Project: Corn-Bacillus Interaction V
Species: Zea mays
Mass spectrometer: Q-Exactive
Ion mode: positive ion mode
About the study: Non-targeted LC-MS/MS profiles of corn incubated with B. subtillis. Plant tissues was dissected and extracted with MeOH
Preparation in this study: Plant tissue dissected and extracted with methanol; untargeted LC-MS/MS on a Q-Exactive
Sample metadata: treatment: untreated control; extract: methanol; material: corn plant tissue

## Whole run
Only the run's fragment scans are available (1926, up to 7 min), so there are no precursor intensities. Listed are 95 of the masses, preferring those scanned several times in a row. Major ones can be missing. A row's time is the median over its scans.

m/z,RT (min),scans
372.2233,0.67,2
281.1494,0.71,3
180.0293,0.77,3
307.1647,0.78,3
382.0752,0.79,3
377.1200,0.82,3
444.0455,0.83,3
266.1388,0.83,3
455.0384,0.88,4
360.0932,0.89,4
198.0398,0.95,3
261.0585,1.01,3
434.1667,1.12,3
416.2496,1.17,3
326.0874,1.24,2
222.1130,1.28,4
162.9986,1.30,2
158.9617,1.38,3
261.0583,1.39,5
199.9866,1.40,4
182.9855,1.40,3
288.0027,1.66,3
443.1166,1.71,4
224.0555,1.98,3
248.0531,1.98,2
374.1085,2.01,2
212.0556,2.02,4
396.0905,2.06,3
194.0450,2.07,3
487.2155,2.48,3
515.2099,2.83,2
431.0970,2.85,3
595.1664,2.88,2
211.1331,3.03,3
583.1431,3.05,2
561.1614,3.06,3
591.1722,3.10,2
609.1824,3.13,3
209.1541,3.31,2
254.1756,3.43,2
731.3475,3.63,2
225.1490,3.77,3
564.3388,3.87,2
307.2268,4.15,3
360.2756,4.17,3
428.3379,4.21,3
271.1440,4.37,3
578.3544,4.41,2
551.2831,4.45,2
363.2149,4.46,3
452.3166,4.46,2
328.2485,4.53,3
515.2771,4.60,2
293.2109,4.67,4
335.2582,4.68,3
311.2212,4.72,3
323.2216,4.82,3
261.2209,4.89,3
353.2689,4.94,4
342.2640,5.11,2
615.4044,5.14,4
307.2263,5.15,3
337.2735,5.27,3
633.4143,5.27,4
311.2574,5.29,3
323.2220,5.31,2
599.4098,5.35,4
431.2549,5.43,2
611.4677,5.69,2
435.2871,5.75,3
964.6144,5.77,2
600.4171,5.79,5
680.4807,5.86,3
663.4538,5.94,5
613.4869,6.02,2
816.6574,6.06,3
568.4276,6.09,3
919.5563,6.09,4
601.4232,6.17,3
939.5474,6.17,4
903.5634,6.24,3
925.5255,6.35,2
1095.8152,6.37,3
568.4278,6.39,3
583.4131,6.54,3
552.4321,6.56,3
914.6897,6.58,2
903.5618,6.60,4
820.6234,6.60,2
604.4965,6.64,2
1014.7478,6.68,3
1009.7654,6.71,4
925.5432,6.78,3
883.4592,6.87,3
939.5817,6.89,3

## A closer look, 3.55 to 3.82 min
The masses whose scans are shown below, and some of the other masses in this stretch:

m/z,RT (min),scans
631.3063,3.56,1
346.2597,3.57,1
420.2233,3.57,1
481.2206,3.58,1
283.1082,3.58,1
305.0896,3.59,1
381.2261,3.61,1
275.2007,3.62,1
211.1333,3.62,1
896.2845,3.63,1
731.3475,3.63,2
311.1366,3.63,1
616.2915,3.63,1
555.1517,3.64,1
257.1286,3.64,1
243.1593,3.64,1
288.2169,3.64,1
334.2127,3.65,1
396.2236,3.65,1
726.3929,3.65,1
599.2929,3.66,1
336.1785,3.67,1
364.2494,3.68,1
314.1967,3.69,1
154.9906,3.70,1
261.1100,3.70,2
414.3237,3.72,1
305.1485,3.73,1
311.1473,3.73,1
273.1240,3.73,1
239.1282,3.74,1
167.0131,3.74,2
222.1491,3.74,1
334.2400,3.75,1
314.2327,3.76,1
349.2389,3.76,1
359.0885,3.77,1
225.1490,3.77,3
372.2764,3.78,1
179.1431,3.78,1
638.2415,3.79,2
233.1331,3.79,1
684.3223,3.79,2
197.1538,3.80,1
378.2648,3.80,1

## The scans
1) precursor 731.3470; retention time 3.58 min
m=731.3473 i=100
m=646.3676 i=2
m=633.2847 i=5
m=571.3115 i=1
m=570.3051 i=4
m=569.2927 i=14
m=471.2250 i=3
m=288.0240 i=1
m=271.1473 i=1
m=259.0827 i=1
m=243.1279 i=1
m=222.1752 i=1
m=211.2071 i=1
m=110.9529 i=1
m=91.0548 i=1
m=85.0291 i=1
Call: Best ion formula, uncertain: C33H56NaO16+. This ion alone may not settle the call.
Annotated peaks:
  85.0291: C4H5O2+
  91.0548: C7H7+
  259.0827: C11H15O7+
  471.2250: C23H35O10+
  569.2927: C27H46NaO11+ (loss of C6H10O5)
  570.3051: C29H46O11+•
  731.3473: C33H56NaO16+ precursor

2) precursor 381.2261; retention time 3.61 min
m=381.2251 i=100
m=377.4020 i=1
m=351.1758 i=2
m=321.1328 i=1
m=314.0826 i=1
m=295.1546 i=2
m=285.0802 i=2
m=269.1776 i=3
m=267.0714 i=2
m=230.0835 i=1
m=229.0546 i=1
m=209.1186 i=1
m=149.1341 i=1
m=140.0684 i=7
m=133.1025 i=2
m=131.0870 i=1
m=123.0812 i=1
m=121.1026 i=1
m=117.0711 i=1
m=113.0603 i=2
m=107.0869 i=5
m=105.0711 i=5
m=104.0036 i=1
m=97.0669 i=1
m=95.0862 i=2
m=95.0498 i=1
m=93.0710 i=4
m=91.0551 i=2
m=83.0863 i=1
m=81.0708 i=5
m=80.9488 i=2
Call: Best ion formula, uncertain: C21H33O6+. A better scan would help confirm this.

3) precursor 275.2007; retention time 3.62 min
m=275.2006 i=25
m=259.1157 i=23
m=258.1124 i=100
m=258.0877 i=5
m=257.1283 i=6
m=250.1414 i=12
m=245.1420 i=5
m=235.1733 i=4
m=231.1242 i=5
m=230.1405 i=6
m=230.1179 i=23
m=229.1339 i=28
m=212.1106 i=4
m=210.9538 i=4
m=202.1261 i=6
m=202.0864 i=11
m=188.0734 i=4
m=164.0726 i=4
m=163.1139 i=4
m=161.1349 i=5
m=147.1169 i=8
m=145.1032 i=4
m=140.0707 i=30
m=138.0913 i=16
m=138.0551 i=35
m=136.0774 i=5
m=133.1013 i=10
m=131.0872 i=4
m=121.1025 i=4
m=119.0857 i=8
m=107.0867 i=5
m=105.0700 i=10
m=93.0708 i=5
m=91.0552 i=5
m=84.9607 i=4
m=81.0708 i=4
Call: The ion is C18H27O2+. A better scan would help confirm this. Some main peaks are unassigned, so the spectrum may be mixed.

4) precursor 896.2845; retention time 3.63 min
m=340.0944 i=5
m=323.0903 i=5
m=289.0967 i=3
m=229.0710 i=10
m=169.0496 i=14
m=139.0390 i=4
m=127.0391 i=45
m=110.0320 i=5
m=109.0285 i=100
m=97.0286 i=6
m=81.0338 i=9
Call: Best ion formula, uncertain: C40H50NO22+. A better scan would help confirm this.
Annotated peaks:
  81.0338: C5H5O+
  97.0286: C5H5O2+
  109.0285: C6H5O2+
  127.0391: C6H7O3+
  139.0390: C7H7O3+
  169.0496: C8H9O4+
  229.0710: C10H13O6+
  323.0903: C19H15O5+

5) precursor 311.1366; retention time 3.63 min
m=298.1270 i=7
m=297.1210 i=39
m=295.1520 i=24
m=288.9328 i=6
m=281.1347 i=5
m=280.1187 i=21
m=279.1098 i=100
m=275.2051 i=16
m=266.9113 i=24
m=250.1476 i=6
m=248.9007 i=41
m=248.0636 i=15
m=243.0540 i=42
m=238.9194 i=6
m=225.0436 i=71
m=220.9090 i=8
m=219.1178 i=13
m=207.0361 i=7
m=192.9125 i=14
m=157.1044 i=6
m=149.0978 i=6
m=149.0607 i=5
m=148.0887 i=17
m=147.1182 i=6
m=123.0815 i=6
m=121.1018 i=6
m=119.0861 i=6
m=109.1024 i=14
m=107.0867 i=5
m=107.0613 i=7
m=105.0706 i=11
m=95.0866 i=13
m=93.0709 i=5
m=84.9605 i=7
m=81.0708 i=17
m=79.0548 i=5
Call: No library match. Formula: undetermined. Losses from the precursor: CH4O to 279.1098. Low-mass fragments fit 119.0861 C9H11+, 105.0706 C8H9+.

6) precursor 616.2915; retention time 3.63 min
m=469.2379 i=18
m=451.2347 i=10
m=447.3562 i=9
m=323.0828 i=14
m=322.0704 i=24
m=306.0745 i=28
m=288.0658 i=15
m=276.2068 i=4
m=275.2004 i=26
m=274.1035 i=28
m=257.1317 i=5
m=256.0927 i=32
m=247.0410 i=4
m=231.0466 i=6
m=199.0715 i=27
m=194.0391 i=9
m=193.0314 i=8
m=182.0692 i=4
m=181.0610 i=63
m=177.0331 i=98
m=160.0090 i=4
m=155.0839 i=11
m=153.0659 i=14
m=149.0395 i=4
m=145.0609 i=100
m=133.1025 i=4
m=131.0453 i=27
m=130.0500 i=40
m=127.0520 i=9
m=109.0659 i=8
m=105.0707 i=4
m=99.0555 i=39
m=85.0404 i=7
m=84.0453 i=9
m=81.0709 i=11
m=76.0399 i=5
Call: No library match. Formula: undetermined. Low-mass fragments fit 145.0609 C5H9N2O3+, 130.0500 C5H8NO3+, 99.0555 C4H7N2O+, 85.0404 C3H5N2O+, 76.0399 C2H6NO2+.

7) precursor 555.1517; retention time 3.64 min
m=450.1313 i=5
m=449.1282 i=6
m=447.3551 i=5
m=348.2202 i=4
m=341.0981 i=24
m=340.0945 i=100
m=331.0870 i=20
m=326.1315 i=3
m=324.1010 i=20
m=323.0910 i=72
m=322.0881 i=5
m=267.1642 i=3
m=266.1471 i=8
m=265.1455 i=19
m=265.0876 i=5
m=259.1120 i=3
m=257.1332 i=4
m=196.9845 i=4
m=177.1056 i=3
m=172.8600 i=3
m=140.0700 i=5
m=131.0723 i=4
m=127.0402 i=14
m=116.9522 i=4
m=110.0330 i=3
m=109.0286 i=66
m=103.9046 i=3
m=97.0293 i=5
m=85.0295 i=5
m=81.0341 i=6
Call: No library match. Formula: undetermined. Low-mass fragments fit 109.0286 C6H5O2+, 81.0341 C5H5O+.

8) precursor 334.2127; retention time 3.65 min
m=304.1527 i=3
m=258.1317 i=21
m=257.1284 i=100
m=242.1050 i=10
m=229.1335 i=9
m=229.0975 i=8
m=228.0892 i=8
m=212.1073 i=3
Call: Best ion formula, uncertain: C18H28N3O3+.
Annotated peaks:
  229.1335: C14H17N2O+ (loss of C4H11NO2)
  257.1284: C15H17N2O2+

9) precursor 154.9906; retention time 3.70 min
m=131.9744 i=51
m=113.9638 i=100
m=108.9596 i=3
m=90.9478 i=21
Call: Likely inorganic or metal-containing ion.

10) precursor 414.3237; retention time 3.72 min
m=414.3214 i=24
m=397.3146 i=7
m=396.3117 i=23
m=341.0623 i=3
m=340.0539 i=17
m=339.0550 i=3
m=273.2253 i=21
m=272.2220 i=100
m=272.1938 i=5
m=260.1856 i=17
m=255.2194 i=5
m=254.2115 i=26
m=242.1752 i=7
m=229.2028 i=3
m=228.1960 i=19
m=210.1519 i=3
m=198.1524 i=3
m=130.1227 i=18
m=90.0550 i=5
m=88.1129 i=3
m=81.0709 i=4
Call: Best ion formula, uncertain: C23H44NO5+. A better scan would help confirm this.
Annotated peaks:
  81.0709: C6H9+
  90.0550: C3H8NO2+
  130.1227: C7H16NO+
  228.1960: C13H26NO2+ (loss of C10H18O3)
  242.1752: C13H24NO3+ (loss of C10H20O2)
  254.2115: C15H28NO2+ (loss of C8H16O3)
  260.1856: C13H26NO4+ (loss of C10H18O)
  272.2220: C15H30NO3+ (loss of C8H14O2)
  396.3117: C23H42NO4+ (loss of H2O)
  414.3214: C23H44NO5+ precursor

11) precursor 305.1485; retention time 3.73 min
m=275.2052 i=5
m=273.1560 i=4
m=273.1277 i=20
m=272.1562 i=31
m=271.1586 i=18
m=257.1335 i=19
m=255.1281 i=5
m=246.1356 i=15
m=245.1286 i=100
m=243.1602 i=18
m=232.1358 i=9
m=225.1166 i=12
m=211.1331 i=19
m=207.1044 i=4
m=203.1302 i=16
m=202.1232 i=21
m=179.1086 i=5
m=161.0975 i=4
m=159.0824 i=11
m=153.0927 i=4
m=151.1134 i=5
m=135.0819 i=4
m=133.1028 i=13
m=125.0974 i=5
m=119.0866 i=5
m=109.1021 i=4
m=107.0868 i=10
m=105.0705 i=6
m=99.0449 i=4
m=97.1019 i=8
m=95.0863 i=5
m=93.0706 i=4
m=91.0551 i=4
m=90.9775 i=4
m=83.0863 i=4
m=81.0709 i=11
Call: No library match. Formula: undetermined. Low-mass fragments fit 105.0705 C8H9+, 97.1019 C7H13+, 95.0863 C7H11+.

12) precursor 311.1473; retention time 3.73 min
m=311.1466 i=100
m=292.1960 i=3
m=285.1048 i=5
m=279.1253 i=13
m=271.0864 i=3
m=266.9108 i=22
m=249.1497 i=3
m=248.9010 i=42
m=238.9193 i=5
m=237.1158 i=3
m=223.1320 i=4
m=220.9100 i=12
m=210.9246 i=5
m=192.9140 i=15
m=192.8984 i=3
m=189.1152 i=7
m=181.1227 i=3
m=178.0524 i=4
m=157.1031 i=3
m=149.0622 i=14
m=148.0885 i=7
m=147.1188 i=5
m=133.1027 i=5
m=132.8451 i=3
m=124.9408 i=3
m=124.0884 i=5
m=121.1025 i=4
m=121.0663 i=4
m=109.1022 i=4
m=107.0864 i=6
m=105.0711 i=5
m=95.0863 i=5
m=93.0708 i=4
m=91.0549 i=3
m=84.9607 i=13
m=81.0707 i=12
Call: Best ion formula, uncertain: C14H24NaO6+. This spectrum alone may not be enough to confirm it. Some main peaks are unassigned, so the spectrum may be mixed.

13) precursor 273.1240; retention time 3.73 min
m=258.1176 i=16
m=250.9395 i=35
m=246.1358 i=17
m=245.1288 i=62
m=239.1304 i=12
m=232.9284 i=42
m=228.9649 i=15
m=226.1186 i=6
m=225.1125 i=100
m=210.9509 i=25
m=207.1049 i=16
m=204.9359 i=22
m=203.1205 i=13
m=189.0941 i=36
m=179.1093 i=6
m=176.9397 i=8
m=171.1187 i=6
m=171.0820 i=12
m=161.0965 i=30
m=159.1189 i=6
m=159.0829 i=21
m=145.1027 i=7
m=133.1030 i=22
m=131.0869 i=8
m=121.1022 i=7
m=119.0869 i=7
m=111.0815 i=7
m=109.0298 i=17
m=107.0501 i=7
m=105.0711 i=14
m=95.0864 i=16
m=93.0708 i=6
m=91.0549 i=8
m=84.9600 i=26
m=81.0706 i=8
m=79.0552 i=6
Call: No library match. Formula: undetermined. Losses from the precursor: CO to 245.1288. Low-mass fragments fit 95.0864 C7H11+, 93.0708 C7H9+, 91.0549 C7H7+, 81.0706 C6H9+.

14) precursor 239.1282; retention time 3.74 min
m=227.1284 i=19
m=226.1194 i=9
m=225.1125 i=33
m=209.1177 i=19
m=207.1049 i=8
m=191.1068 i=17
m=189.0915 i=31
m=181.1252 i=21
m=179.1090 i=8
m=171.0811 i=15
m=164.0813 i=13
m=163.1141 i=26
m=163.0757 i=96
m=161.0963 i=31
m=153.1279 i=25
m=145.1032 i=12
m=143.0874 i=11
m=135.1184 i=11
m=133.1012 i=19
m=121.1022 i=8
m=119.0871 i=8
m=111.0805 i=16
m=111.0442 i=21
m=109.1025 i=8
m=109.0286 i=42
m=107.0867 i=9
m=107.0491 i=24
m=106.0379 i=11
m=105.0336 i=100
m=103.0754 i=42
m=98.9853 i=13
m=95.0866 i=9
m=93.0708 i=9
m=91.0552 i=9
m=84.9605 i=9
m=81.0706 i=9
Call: Best ion formula, uncertain: C13H19O4+.
Annotated peaks:
  81.0706: C6H9+ (loss of C7H10O4)
  91.0552: C7H7+ (loss of C6H12O4)
  93.0708: C7H9+ (loss of C6H10O4)
  95.0866: C7H11+ (loss of C6H8O4)
  103.0754: C5H11O2+ (loss of C8H8O2)
  105.0336: C7H5O+ (loss of C6H14O3)
  107.0491: C7H7O+ (loss of C6H12O3)
  109.0286: C6H5O2+ (loss of C7H14O2)
  111.0442: C6H7O2+ (loss of C7H12O2)
  111.0805: C7H11O+ (loss of C6H8O3)
  133.1012: C10H13+ (loss of C3H6O4)
  153.1279: C10H17O+ (loss of C3H2O3)
  161.0963: C11H13O+ (loss of C2H6O3)
  163.0757: C10H11O2+ (loss of C3H8O2)
  171.0811: C12H11O+
  189.0915: C12H13O2+
  191.1068: C12H15O2+ (loss of CH4O2)
  209.1177: C12H17O3+ (loss of CH2O)
  225.1125: C12H17O4+ (loss of CH2)

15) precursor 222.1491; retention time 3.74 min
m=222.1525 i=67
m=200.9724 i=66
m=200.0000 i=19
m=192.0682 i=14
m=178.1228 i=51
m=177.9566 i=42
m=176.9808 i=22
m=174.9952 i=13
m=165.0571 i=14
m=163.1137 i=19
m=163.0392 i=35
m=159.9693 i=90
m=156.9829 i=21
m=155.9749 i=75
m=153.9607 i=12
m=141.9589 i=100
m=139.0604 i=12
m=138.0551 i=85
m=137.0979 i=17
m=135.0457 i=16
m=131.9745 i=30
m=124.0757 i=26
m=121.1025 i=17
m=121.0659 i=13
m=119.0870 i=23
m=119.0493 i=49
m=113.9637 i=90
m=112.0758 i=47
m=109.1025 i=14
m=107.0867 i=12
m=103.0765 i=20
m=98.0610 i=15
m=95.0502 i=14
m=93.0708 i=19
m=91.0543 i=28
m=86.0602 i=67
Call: Best ion formula, uncertain: C13H20NO2+. A better scan would help confirm this.

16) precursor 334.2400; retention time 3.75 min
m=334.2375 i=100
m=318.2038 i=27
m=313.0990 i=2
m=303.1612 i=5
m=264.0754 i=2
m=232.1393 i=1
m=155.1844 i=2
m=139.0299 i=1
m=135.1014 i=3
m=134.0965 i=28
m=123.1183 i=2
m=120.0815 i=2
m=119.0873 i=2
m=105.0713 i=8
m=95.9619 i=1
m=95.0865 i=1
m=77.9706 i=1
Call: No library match. Formula: undetermined. Low-mass fragments fit 134.0965 C9H12N+, 120.0815 C8H10N+.

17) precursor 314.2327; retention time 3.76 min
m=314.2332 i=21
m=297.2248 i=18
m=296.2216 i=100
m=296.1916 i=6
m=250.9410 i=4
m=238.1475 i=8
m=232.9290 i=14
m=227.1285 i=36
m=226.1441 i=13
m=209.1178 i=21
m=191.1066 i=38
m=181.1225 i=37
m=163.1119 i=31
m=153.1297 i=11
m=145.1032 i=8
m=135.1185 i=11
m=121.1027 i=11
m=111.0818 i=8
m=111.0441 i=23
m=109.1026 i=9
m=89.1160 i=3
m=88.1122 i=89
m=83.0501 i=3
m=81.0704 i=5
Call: Best ion formula, uncertain: C17H32NO4+.
Annotated peaks:
  81.0704: C6H9+
  88.1122: C5H14N+
  111.0441: C6H7O2+
  163.1119: C11H15O+
  181.1225: C11H17O2+ (loss of C6H15NO2)
  226.1441: C12H20NO3+ (loss of C5H12O)
  227.1285: C12H19O4+ (loss of C5H13N)
  296.2216: C17H30NO3+ (loss of H2O)
  314.2332: C17H32NO4+ precursor

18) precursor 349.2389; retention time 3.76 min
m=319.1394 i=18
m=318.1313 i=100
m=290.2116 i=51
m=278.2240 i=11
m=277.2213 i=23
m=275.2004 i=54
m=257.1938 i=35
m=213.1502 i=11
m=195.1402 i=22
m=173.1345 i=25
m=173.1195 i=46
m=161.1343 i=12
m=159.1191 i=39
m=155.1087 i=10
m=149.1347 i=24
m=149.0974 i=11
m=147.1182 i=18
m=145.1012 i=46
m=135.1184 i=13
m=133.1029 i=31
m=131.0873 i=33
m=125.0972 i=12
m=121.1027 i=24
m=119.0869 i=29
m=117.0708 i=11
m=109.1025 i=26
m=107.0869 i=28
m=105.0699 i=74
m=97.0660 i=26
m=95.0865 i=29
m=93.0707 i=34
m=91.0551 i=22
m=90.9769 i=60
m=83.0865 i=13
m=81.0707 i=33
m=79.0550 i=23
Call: The ion is C21H33O4+. A better scan would help confirm this.

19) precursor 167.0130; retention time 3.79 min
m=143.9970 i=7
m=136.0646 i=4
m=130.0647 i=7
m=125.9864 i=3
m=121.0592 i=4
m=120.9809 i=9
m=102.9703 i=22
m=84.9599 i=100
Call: Likely inorganic or metal-containing ion.

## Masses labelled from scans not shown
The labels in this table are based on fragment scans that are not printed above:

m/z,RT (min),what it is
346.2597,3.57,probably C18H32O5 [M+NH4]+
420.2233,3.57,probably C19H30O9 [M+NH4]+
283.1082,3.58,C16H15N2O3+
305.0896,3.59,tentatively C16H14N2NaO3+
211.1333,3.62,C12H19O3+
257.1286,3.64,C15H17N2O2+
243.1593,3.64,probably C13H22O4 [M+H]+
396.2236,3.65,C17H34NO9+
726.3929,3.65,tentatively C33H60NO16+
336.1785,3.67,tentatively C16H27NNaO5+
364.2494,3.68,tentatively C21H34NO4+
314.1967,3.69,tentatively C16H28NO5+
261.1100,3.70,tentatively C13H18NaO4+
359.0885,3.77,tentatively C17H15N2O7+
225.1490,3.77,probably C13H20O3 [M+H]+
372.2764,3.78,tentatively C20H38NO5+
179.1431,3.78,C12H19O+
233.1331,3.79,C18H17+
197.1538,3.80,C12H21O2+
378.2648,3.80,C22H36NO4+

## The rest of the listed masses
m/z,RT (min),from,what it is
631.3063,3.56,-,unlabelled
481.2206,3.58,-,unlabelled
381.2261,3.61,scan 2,tentatively C21H33O6+
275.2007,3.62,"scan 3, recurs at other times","probably C18H27O2+ (the spectrum may be mixed) (perhaps background, or a peak's tail)"
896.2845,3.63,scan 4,tentatively C40H50NO22+
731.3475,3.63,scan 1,tentatively C33H56NaO16+
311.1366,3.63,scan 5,unlabelled
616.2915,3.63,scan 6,unlabelled
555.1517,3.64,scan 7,unlabelled
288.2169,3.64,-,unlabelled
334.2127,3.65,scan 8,tentatively C18H28N3O3+
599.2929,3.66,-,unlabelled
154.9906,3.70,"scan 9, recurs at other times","probably an inorganic or metal-containing ion (perhaps background, or a peak's tail)"
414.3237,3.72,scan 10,tentatively C23H44NO5+
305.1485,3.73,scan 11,unlabelled
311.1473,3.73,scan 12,tentatively C14H24NaO6+ (the spectrum may be mixed)
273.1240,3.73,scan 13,unlabelled
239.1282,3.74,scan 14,tentatively C13H19O4+
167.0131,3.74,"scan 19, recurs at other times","probably an inorganic or metal-containing ion (perhaps background, or a peak's tail)"
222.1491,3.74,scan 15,tentatively C13H20NO2+
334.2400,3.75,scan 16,unlabelled
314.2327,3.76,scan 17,tentatively C17H32NO4+
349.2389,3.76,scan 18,probably C21H33O4+
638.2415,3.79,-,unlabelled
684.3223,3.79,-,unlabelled